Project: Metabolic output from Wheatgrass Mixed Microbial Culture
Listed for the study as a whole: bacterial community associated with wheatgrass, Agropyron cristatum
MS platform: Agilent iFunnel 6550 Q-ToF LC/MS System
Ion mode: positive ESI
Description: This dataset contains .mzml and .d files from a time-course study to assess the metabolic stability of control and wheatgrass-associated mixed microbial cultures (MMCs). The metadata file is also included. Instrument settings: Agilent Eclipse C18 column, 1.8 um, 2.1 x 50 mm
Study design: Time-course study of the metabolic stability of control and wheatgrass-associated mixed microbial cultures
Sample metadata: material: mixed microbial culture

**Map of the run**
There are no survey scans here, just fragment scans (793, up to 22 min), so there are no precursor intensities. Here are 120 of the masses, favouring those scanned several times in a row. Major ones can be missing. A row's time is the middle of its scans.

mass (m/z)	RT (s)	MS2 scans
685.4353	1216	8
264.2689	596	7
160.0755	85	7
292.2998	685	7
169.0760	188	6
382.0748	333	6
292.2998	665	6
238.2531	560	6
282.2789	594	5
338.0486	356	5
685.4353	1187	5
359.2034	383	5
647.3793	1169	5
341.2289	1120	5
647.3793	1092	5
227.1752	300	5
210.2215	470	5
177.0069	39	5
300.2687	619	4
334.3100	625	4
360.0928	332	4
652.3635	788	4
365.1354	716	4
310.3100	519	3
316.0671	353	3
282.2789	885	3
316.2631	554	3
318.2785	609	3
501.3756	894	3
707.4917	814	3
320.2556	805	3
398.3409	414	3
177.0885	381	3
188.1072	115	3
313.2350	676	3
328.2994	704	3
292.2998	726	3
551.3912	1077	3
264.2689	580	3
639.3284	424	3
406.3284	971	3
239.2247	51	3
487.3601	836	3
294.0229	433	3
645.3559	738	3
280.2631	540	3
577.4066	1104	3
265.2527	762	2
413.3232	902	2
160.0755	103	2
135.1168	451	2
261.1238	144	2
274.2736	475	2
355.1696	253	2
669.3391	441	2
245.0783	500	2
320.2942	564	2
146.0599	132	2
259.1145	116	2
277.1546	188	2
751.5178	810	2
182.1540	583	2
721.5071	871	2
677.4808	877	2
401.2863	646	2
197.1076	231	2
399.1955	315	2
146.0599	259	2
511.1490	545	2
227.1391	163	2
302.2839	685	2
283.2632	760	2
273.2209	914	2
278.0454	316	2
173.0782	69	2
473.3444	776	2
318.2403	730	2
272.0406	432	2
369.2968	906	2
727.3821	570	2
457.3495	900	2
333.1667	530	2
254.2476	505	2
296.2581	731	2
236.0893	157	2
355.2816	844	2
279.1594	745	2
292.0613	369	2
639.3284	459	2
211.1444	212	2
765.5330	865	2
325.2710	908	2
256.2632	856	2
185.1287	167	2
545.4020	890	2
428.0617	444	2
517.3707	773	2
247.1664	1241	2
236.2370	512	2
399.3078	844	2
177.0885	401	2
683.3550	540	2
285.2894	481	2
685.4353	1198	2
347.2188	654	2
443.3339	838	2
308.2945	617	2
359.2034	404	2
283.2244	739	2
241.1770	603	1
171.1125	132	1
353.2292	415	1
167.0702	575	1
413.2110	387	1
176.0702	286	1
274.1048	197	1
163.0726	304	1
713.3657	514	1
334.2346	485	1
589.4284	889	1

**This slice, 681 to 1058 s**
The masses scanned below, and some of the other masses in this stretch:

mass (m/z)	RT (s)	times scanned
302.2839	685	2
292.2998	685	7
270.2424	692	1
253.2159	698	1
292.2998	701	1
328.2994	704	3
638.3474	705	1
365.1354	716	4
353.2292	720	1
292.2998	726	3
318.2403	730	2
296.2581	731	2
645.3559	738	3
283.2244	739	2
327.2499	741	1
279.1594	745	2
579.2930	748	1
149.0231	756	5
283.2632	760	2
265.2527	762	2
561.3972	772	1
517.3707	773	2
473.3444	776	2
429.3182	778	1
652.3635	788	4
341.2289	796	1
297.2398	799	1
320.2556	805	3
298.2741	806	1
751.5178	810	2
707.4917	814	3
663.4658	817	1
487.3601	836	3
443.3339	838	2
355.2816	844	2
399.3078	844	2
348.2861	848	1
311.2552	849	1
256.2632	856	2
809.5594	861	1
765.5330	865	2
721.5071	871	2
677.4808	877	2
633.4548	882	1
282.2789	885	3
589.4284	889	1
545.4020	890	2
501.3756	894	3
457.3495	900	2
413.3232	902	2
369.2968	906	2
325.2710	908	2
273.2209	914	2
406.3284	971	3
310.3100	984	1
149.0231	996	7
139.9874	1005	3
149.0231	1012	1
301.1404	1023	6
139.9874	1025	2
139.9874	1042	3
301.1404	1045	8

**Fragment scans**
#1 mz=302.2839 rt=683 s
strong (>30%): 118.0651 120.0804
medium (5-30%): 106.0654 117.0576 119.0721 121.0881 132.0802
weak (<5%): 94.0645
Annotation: Ion formula C21H36N+; adduct and structure open.
Assigned peaks:
- m/z 94.0645 C6H8N+
- m/z 106.0654 C7H8N+
- m/z 118.0651 C8H8N+
- m/z 119.0721 C8H9N+•
- m/z 120.0804 C8H10N+
- m/z 132.0802 C9H10N+

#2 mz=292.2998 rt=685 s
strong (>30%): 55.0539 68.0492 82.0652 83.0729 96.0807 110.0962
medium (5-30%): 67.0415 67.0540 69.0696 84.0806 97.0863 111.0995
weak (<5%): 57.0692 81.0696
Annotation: Likely formula C20H37N ([M+H]+, ion C20H38N+).
Ranked candidates for C20H37N [M+H]+:
- CCCCCCC=CCCCCCCCC1CCN=C1C (in silico) (0.10)
- none of these (0.90)
Assigned peaks:
- m/z 55.0539 C4H7+
- m/z 57.0692 C4H9+
- m/z 67.0540 C5H7+
- m/z 68.0492 C4H6N+
- m/z 69.0696 C5H9+
- m/z 81.0696 C6H9+
- m/z 82.0652 C5H8N+
- m/z 84.0806 C5H10N+
- m/z 96.0807 C6H10N+
- m/z 110.0962 C7H12N+

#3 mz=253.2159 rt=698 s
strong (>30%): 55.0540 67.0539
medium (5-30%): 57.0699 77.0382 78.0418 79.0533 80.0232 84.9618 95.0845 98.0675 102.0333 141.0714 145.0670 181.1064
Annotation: Ion formula C16H29O2+; adduct and structure open.
Assigned peaks:
- m/z 55.0540 C4H7+
- m/z 57.0699 C4H9+
- m/z 67.0539 C5H7+
- m/z 77.0382 C6H5+
- m/z 79.0533 C6H7+
- m/z 95.0845 C7H11+

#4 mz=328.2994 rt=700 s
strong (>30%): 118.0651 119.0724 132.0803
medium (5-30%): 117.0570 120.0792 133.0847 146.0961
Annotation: Best ion formula, uncertain: C23H38N+.
Assigned peaks:
- m/z 118.0651 C8H8N+
- m/z 119.0724 C8H9N+•
- m/z 132.0803 C9H10N+
- m/z 146.0961 C10H12N+

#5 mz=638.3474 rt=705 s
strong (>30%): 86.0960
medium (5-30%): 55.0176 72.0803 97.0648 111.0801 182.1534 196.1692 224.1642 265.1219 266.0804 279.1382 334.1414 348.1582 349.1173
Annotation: Candidate ion formulas, none certain: C40H48NO6+, score 0.37. By mass alone: 111.0801 C7H11O+, 97.0648 C6H9O+, 86.0960 C5H12N+, 72.0803 C4H10N+, 55.0176 C3H3O+.

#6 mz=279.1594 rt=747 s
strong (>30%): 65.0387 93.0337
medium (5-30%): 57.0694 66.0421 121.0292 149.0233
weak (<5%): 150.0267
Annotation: Likely formula C16H22O4 ([M+H]+, ion C16H23O4+).
Assigned peaks:
- m/z 57.0694 C4H9+
- m/z 65.0387 C5H5+
- m/z 93.0337 C6H5O+
- m/z 149.0233 C8H5O3+

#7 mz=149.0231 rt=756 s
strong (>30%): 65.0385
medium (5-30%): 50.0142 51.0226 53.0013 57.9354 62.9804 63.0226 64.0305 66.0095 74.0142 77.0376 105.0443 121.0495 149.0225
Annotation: Ion formula C8H5O3+; adduct and structure open. A better scan would help confirm this.
Assigned peaks:
- m/z 50.0142 C4H2+•
- m/z 51.0226 C4H3+
- m/z 53.0013 C3HO+
- m/z 63.0226 C5H3+
- m/z 65.0385 C5H5+
- m/z 77.0376 C6H5+
- m/z 149.0225 precursor

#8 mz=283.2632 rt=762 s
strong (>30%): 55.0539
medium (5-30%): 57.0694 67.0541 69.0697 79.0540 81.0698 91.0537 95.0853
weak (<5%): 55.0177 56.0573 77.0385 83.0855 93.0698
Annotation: Ion formula C18H35O2+; adduct and structure open.
Assigned peaks:
- m/z 55.0177 C3H3O+
- m/z 55.0539 C4H7+
- m/z 57.0694 C4H9+
- m/z 67.0541 C5H7+
- m/z 69.0697 C5H9+
- m/z 77.0385 C6H5+
- m/z 79.0540 C6H7+
- m/z 81.0698 C6H9+
- m/z 83.0855 C6H11+
- m/z 91.0537 C7H7+
- m/z 93.0698 C7H9+
- m/z 95.0853 C7H11+

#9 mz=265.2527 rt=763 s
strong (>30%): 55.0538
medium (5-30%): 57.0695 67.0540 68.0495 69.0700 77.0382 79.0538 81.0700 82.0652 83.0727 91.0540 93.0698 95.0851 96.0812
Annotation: Ion formula C18H33O+; adduct and structure open.
Assigned peaks:
- m/z 55.0538 C4H7+
- m/z 57.0695 C4H9+
- m/z 67.0540 C5H7+
- m/z 69.0700 C5H9+
- m/z 77.0382 C6H5+
- m/z 79.0538 C6H7+
- m/z 81.0700 C6H9+
- m/z 91.0540 C7H7+
- m/z 93.0698 C7H9+
- m/z 95.0851 C7H11+

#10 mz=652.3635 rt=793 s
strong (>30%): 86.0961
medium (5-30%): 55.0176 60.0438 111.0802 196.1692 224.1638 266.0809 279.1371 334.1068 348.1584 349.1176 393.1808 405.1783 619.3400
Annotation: By mass alone: 111.0802 C7H11O+, 86.0961 C5H12N+, 60.0438 C2H6NO+, 55.0176 C3H3O+.

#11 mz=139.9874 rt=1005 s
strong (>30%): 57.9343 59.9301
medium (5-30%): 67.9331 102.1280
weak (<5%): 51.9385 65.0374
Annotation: Likely inorganic or metal-containing ion.

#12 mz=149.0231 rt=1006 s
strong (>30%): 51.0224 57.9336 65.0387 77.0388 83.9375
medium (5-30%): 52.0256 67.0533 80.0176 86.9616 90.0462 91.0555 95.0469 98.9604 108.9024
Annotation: Best ion formula, uncertain: C8H5O3+. Much of the strong signal is not assigned to this ion.

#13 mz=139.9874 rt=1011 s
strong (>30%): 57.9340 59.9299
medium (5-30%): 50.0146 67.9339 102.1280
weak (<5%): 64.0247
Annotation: Likely inorganic or metal-containing ion.

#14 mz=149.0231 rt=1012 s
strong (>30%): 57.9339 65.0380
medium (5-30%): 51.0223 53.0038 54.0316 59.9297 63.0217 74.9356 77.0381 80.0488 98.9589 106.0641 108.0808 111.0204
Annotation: Best ion formula, uncertain: C8H5O3+. Much of the strong signal is not assigned to this ion.

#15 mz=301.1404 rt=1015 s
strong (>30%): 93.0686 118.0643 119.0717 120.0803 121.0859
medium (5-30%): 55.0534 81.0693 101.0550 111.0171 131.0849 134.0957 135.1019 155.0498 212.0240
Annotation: Best ion formula, uncertain: C14H17N6O2+.
Assigned peaks:
- m/z 55.0534 C4H7+
- m/z 81.0693 C6H9+
- m/z 118.0643 C8H8N+
- m/z 120.0803 C8H10N+
- m/z 131.0849 C10H11+
- m/z 134.0957 C9H12N+

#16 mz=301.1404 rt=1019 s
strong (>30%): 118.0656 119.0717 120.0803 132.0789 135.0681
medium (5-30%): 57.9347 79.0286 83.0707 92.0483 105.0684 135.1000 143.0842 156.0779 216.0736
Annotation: Best ion formula, uncertain: C14H17N6O2+.

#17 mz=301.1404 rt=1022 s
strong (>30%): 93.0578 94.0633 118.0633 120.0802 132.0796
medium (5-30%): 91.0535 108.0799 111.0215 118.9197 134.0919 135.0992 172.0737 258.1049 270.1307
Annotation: By mass alone: 120.0802 C8H10N+, 108.0799 C7H10N+, 91.0535 C7H7+.

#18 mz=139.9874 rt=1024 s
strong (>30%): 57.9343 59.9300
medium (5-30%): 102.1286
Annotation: Likely inorganic or metal-containing ion.

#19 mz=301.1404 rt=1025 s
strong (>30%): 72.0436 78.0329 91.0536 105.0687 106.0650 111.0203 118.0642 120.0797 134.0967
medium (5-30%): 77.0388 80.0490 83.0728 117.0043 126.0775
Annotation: By mass alone: 134.0967 C9H12N+, 118.0642 C8H8N+, 106.0650 C7H8N+, 91.0536 C7H7+, 80.0490 C5H6N+, 77.0388 C6H5+, 72.0436 C3H6NO+.

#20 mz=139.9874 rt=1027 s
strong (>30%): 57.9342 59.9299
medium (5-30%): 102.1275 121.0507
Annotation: Likely inorganic or metal-containing ion.

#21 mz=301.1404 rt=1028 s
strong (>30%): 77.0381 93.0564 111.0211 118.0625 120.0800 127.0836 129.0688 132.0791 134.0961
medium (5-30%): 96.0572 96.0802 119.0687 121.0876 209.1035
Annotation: By mass alone: 134.0961 C9H12N+, 120.0800 C8H10N+, 96.0802 C6H10N+, 77.0381 C6H5+.

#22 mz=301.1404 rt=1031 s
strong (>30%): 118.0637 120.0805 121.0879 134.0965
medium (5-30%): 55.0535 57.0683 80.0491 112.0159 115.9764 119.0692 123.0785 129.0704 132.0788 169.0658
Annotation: By mass alone: 134.0965 C9H12N+, 129.0704 C10H9+, 120.0805 C8H10N+, 80.0491 C5H6N+, 55.0535 C4H7+.

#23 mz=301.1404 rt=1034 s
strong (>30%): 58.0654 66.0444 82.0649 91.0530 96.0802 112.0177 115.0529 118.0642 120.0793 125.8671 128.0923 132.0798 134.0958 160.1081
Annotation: By mass alone: 134.0958 C9H12N+, 118.0642 C8H8N+, 96.0802 C6H10N+, 82.0649 C5H8N+, 58.0654 C3H8N+.

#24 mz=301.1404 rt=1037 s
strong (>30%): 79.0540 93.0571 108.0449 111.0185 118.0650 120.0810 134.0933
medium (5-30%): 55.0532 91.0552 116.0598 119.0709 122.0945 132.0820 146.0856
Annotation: Best ion formula, uncertain: C14H17N6O2+.
Assigned peaks:
- m/z 55.0532 C4H7+
- m/z 79.0540 C6H7+
- m/z 93.0571 C6H7N+•
- m/z 108.0449 C6H6NO+
- m/z 111.0185 C4H3N2O2+
- m/z 118.0650 C8H8N+
- m/z 120.0810 C8H10N+

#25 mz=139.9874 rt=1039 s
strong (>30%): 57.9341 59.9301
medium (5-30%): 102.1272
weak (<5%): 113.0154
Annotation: Likely inorganic or metal-containing ion.

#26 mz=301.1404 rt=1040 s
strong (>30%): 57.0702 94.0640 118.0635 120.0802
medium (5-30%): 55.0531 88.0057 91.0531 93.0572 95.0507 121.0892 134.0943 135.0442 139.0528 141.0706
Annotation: Best ion formula, uncertain: C14H17N6O2+.
Assigned peaks:
- m/z 57.0702 C4H9+
- m/z 91.0531 C7H7+
- m/z 93.0572 C6H7N+•
- m/z 120.0802 C8H10N+
- m/z 121.0892 C8H11N+•
- m/z 135.0442 C8H7O2+

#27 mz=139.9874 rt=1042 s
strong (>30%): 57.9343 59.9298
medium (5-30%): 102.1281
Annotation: Likely inorganic or metal-containing ion.

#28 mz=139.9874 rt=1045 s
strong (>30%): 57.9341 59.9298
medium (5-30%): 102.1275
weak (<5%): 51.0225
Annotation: Likely inorganic or metal-containing ion.

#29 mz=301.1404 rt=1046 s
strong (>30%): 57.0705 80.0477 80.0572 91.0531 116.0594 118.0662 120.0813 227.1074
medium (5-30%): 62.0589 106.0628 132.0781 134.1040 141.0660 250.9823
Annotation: Best ion formula, uncertain: C14H17N6O2+.

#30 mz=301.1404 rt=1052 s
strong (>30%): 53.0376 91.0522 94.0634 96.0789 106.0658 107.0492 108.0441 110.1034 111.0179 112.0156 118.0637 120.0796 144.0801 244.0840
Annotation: Best ion formula, uncertain: C14H17N6O2+.

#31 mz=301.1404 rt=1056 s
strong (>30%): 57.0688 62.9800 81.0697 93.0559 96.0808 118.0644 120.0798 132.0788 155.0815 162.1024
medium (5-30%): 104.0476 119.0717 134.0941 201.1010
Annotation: Best ion formula, uncertain: C14H17N6O2+.
Ranked candidates for C14H16N6O2 [M+H]+:
- CCN(c1ccccc1)c1nc2nonc2nc1NCCO (0.15)
- none of these (0.85)
Assigned peaks:
- m/z 57.0688 C4H9+
- m/z 81.0697 C6H9+
- m/z 96.0808 C6H10N+
- m/z 118.0644 C8H8N+
- m/z 120.0798 C8H10N+
- m/z 155.0815 C7H11N2O2+
- m/z 162.1024 C9H12N3+

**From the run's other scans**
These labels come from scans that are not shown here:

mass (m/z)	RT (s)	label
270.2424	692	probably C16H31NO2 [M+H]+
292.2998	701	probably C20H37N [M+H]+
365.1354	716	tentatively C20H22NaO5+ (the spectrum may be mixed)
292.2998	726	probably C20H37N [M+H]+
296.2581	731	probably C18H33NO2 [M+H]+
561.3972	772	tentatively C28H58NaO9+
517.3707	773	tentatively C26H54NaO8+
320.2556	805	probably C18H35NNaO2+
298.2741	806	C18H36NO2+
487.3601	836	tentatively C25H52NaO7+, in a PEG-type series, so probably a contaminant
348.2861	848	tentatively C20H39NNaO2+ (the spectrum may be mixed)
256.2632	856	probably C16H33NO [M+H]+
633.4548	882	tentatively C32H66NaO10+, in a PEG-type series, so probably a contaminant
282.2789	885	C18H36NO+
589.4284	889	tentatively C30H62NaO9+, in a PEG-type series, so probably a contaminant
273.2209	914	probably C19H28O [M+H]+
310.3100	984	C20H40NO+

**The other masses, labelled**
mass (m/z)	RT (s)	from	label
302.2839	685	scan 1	C21H36N+
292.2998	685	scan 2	probably C20H37N [M+H]+
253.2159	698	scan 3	C16H29O2+
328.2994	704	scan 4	tentatively C23H38N+
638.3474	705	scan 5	unknown
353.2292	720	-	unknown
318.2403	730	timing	probably [M+Na]+ of the molecule that gives 296.2581 (C18H33NO2)
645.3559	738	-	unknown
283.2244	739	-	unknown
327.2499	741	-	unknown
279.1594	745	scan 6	probably C16H22O4 [M+H]+
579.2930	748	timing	probably [2M+Na]+ of the molecule that gives 279.1594 (C16H22O4)
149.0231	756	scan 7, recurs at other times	probably C8H5O3+ (perhaps background, or a peak's tail)
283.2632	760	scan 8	C18H35O2+
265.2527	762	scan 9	C18H33O+
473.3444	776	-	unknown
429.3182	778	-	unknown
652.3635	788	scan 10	unknown
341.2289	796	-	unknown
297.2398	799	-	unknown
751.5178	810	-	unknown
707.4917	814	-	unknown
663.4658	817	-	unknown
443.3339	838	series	probably an ethoxylated polymer, one of a series with steps of C2H4O
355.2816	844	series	probably an ethoxylated polymer, one of a series with steps of C2H4O
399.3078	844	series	probably an ethoxylated polymer, one of a series with steps of C2H4O
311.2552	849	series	probably an ethoxylated polymer, one of a series with steps of C2H4O
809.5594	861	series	probably an ethoxylated polymer, one of a series with steps of C2H4O
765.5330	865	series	probably an ethoxylated polymer, one of a series with steps of C2H4O
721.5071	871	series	probably an ethoxylated polymer, one of a series with steps of C2H4O
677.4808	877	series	probably an ethoxylated polymer, one of a series with steps of C2H4O
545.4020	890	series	probably an ethoxylated polymer, one of a series with steps of C2H4O
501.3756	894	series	probably an ethoxylated polymer, one of a series with steps of C2H4O
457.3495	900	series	probably an ethoxylated polymer, one of a series with steps of C2H4O
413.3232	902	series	probably an ethoxylated polymer, one of a series with steps of C2H4O
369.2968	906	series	probably an ethoxylated polymer, one of a series with steps of C2H4O
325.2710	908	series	probably an ethoxylated polymer, one of a series with steps of C2H4O
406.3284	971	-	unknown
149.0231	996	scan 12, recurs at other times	tentatively C8H5O3+ (the spectrum may be mixed) (perhaps background, or a peak's tail)
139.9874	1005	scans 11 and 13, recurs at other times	probably an inorganic or metal-containing ion (perhaps background, or a peak's tail)
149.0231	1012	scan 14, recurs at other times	tentatively C8H5O3+ (the spectrum may be mixed) (perhaps background, or a peak's tail)
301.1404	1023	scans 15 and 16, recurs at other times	tentatively C14H17N6O2+ (perhaps background, or a peak's tail)
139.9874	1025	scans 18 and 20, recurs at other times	probably an inorganic or metal-containing ion (perhaps background, or a peak's tail)
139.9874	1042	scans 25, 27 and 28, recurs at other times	probably an inorganic or metal-containing ion (perhaps background, or a peak's tail)
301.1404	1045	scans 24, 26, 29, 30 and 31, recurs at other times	tentatively C14H17N6O2+ (perhaps background, or a peak's tail)

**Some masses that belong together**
- At 731 s, 2 masses probably come from one molecule, C18H33NO2: 296.2581 [M+H]+ and 318.2403 [M+Na]+.
- At 745 s, 2 masses probably come from one molecule, C16H22O4: 279.1594 [M+H]+ and 579.2930 [2M+Na]+.